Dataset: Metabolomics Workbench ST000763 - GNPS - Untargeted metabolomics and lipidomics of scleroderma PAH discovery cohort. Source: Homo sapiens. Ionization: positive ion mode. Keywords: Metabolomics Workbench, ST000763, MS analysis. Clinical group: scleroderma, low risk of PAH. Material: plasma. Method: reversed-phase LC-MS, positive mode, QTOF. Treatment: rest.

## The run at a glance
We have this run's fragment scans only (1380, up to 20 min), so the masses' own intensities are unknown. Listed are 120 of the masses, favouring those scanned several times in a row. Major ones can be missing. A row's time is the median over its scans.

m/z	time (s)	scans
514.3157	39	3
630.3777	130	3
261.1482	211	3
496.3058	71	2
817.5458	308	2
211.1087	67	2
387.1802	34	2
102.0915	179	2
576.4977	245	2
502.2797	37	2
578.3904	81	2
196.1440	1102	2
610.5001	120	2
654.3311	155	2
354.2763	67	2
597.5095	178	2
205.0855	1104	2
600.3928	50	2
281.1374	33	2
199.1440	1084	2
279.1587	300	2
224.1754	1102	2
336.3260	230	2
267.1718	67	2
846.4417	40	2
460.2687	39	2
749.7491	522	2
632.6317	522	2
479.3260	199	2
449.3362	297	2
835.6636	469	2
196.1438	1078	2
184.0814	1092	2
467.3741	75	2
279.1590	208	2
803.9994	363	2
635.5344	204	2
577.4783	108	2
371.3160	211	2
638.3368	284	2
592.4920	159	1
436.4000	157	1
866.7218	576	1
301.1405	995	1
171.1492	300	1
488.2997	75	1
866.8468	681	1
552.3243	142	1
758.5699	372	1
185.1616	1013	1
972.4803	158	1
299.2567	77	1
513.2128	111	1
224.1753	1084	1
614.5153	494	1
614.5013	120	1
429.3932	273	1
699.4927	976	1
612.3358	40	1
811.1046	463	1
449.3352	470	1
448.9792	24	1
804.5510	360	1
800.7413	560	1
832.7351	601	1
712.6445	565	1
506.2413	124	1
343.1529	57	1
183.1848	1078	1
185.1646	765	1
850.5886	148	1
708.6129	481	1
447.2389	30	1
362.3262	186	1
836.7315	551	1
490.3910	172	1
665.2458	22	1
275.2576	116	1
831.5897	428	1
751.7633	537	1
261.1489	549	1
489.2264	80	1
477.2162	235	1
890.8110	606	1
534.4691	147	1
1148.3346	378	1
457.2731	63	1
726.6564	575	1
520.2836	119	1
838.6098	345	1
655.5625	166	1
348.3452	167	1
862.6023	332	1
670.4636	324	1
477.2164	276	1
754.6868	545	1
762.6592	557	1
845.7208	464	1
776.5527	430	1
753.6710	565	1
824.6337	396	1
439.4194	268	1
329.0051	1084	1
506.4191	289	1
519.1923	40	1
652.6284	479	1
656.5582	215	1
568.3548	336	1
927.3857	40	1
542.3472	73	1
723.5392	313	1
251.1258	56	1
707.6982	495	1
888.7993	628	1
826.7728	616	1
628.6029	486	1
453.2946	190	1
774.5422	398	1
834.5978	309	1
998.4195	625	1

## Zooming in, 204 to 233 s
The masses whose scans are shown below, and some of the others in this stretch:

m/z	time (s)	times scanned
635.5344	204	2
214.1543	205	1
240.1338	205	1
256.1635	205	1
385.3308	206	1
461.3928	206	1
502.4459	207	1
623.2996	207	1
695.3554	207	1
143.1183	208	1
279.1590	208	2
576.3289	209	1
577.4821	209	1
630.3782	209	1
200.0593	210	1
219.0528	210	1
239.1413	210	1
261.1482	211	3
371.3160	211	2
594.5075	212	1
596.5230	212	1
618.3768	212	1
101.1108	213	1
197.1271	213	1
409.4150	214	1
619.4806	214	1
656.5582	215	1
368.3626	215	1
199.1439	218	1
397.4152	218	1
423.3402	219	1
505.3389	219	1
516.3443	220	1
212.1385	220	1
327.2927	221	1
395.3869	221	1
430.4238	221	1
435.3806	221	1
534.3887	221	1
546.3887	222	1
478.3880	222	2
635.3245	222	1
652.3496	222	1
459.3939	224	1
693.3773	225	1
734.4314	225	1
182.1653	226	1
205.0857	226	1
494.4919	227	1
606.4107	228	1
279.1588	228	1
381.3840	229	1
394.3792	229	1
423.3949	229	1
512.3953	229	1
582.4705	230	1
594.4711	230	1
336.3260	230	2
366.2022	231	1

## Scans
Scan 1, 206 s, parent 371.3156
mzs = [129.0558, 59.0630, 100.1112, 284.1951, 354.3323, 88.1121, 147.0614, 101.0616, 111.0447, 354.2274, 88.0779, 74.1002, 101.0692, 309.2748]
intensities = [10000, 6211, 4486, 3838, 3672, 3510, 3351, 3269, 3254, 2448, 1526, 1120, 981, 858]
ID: Ion formula C22H43O4+; adduct and structure open. A better scan would help confirm this.

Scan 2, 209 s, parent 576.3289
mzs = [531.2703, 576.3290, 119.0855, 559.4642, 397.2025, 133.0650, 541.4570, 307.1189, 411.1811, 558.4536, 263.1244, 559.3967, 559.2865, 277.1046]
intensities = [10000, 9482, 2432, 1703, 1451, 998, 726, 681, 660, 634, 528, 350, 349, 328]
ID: Mass differences fit C2H7N to 531.2703. By mass alone: 119.0855 C9H11+.

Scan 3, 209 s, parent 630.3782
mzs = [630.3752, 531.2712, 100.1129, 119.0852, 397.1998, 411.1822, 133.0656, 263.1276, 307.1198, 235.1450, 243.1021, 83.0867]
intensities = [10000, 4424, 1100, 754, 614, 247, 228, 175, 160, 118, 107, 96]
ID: Tentative formulas, best first: C39H52NO6+ 0.18. By mass alone: 119.0852 C9H11+, 100.1129 C6H14N+.

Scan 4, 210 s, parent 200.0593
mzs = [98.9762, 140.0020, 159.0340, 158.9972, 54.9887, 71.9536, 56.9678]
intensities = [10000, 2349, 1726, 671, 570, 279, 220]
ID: Reads as calcium adduct ion (CaC7H14NO3+). (p = 0.58)

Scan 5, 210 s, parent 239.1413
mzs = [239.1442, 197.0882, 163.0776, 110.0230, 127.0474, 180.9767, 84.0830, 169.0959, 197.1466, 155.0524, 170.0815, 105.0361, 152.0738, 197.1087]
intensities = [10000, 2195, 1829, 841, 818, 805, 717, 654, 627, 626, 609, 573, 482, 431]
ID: No confident match or formula.

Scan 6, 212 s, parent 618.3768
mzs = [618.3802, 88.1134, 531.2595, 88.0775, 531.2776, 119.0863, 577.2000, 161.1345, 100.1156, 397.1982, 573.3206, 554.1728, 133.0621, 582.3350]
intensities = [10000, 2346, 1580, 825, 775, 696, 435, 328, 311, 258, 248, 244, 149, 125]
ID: Mass differences fit C2H7N to 573.3206. By mass alone: 119.0863 C9H11+.

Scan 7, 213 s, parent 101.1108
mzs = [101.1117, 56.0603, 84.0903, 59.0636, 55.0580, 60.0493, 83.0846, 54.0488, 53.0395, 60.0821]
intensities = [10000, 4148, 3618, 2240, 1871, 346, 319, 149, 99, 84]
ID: Mass differences fit C3H6 to 59.0636.

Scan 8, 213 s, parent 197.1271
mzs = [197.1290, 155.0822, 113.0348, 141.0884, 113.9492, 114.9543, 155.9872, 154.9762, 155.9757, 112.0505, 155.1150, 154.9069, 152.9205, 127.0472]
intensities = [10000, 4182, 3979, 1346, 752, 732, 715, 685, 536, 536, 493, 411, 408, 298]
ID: C10H17N2O2+; most likely C10H16N2O2 as [M+H]+. No structure assigned. A better scan would help confirm this. (p = 0.80).
Assigned peaks:
113.0348 C4H5N2O2+
155.0822 C7H11N2O2+
197.1290 C10H17N2O2+ (precursor)

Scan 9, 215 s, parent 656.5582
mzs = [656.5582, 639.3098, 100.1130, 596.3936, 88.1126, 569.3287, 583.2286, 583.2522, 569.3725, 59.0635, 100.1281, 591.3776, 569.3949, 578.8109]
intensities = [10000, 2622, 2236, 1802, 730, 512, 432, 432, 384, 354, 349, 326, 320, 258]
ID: By mass alone: 100.1130 C6H14N+, 88.1126 C5H14N+.

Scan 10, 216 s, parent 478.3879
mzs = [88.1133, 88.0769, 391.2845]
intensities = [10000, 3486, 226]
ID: Tentative composition C29H52NO4+. A better scan would help confirm this.

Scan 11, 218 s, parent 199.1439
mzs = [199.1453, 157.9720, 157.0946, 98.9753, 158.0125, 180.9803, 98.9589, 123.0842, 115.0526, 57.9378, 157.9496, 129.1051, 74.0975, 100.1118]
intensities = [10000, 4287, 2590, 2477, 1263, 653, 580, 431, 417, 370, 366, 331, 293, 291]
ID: Tentative composition C10H19N2O2+. The call may need more than this one scan.

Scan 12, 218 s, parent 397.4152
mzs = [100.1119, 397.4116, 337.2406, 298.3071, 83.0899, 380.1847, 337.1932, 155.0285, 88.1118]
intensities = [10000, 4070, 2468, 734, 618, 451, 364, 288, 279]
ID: Tentative formulas, best first: C25H53N2O+ 0.19. By mass alone: 100.1119 C6H14N+.

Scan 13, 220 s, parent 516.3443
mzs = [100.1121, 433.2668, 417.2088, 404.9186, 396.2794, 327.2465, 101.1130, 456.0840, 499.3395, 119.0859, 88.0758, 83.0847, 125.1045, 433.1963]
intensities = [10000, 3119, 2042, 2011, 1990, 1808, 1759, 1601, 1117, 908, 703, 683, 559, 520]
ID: By mass alone: 119.0859 C9H11+, 100.1121 C6H14N+, 88.0758 C4H10NO+, 83.0847 C6H11+.

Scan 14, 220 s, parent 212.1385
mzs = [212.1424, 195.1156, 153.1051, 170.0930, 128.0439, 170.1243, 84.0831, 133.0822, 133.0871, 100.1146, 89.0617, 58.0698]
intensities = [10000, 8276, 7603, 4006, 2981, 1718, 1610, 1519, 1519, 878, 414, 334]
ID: Tentative composition C10H18N3O2+.

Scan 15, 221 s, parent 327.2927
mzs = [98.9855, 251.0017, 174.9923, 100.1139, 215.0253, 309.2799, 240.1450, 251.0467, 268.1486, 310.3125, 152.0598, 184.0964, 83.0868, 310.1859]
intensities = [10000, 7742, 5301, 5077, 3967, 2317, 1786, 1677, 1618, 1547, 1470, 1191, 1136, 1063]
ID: Unassigned.

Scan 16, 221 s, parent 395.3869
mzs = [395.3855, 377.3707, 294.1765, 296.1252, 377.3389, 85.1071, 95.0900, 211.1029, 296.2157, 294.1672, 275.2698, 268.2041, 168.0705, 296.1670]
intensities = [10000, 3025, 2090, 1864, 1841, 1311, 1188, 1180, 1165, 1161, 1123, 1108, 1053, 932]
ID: Tentative composition C26H51O2+. A better scan would help confirm this.

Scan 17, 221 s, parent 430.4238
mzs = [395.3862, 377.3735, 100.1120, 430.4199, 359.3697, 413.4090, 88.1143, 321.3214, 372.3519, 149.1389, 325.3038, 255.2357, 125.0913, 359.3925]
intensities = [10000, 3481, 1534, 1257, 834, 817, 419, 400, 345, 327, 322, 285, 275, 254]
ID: C26H56NO3+; most likely C26H52O3 as [M+NH4]+. No structure assigned. A better scan would help confirm this. (p = 0.89).
Assigned peaks:
359.3697 C26H47+
395.3862 C26H51O2+
Ranked candidates for C26H52O3 [M+NH4]+:
18-hydroxyhexacosanoic acid, CCCCCCCCC(O)CCCCCCCCCCCCCCCCC(=O)O (5%)
17-hydroxyhexacosanoic acid, CCCCCCCCCC(O)CCCCCCCCCCCCCCCC(=O)O (4%)
16-hydroxyhexacosanoic acid, CCCCCCCCCCC(O)CCCCCCCCCCCCCCC(=O)O (4%)
20-hydroxyhexacosanoic acid, CCCCCCC(O)CCCCCCCCCCCCCCCCCCC(=O)O (4%)
9-hydroxyhexacosanoic acid, CCCCCCCCCCCCCCCCCC(O)CCCCCCCC(=O)O (4%)
none of these (79%)

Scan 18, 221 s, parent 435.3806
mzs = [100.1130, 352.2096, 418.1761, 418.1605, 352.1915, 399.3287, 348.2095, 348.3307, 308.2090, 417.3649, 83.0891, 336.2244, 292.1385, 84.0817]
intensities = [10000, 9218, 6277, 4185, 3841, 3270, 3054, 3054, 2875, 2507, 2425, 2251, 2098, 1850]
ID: Elutes with scan 17, and together they fit one molecule, C26H52O3, as [M+NH4]+ there and [M+Na]+ here. Without that clue: By mass alone: 100.1130 C6H14N+, 84.0817 C5H10N+.

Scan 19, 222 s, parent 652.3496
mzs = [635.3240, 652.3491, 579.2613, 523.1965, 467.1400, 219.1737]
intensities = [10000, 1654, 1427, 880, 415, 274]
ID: Tentative composition C34H56NO7P2+. (p = 0.57).
Assigned peaks:
467.1400 C22H29O7P2+
579.2613 C30H45O7P2+
635.3240 C34H53O7P2+
652.3491 C34H56NO7P2+ (precursor)

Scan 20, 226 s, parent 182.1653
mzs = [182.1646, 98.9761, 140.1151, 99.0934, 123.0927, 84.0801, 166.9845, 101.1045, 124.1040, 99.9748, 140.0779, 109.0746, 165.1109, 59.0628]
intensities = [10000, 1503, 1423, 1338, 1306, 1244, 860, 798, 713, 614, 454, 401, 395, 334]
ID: Tentative composition C10H20N3+. A better scan would help confirm this.

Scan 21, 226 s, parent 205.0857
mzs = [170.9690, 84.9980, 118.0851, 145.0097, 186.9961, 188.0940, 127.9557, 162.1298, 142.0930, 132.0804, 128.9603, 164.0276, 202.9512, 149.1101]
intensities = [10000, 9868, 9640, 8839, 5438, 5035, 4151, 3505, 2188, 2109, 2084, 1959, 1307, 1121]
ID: By mass alone: 132.0804 C9H10N+.

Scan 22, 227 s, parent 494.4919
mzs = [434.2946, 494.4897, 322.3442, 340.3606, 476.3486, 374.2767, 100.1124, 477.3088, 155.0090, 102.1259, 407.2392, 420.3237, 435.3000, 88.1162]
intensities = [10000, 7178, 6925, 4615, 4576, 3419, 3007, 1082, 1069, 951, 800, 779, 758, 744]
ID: Tentative composition C32H64NO2+. A better scan would help confirm this.

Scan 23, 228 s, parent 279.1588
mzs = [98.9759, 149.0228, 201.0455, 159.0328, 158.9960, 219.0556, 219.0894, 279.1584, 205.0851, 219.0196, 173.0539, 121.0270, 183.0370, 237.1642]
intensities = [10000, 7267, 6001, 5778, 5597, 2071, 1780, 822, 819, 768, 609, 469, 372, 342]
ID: Reads as calcium adduct ion (CaC10H27N2O4+). (p = 0.73)

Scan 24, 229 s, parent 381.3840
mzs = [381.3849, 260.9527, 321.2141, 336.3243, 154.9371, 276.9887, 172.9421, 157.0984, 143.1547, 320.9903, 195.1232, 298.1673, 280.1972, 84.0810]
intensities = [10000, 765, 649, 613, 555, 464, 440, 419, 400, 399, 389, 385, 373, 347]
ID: By mass alone: 143.1547 C8H19N2+, 84.0810 C5H10N+.

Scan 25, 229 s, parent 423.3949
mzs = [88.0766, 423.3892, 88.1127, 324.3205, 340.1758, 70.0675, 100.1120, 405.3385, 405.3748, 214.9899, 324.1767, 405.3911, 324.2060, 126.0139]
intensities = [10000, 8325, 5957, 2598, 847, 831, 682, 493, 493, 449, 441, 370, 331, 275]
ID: Tentative formulas, best first: C26H51N2O2+ 0.36. By mass alone: 100.1120 C6H14N+, 88.1127 C5H14N+, 88.0766 C4H10NO+.

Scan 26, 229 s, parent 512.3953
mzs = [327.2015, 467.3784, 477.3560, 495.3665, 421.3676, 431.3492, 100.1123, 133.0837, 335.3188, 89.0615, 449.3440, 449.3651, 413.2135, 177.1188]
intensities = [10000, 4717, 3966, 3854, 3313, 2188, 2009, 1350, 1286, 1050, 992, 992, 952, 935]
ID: Tentative composition C29H54NO6+. A better scan would help confirm this.

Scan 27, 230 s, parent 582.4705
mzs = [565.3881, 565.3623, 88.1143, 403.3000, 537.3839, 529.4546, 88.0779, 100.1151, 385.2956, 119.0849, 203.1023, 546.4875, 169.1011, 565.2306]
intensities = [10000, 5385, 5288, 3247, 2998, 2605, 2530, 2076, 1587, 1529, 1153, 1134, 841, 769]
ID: By mass alone: 169.1011 C13H13+, 119.0849 C9H11+.

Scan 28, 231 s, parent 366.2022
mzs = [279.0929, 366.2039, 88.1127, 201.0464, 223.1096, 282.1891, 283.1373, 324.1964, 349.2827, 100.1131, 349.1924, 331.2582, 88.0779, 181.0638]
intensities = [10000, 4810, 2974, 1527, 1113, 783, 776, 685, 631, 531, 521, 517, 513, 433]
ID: By mass alone: 100.1131 C6H14N+, 88.1127 C5H14N+.

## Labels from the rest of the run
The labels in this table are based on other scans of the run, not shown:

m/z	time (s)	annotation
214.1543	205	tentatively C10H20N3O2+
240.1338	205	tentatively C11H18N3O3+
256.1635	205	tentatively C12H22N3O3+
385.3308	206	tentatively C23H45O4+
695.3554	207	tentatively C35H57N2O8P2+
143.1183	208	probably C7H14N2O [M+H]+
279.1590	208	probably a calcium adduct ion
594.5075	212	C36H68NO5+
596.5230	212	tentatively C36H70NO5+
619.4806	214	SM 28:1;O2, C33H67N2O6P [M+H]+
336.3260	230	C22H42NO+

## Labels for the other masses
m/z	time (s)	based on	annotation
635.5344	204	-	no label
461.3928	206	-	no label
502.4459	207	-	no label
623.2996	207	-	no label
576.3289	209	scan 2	no label
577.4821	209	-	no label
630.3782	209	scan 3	no label
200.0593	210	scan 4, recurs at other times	probably a calcium adduct ion (perhaps background, or a peak's tail)
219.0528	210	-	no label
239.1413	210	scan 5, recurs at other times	no label (perhaps background, or a peak's tail)
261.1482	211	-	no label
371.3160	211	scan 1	probably C22H43O4+
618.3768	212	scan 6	no label
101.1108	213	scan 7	no label
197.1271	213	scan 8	probably C10H16N2O2 [M+H]+
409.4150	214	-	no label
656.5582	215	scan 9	no label
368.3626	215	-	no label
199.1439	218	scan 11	tentatively C10H19N2O2+
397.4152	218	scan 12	no label
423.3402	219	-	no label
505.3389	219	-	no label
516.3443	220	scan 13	no label
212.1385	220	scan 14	tentatively C10H18N3O2+
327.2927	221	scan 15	no label
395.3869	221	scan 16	tentatively C26H51O2+
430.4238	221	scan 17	probably C26H52O3 [M+NH4]+
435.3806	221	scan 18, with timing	probably [M+Na]+ of the molecule that gives 430.4238 (C26H52O3)
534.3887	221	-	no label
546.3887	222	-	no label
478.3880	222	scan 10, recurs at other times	tentatively C29H52NO4+ (perhaps background, or a peak's tail)
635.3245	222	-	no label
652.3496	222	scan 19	tentatively C34H56NO7P2+
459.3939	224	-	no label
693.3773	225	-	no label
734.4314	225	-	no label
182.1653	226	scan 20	tentatively C10H20N3+
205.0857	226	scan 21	no label
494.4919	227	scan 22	tentatively C32H64NO2+
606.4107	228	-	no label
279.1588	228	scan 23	probably a calcium adduct ion
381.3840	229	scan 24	no label
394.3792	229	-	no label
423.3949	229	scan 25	no label
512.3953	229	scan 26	tentatively C29H54NO6+
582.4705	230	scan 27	no label
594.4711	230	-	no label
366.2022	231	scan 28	no label

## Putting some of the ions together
- At 221 s, 2 masses probably come from one molecule, C26H52O3: 430.4238 [M+NH4]+ and 435.3806 [M+Na]+.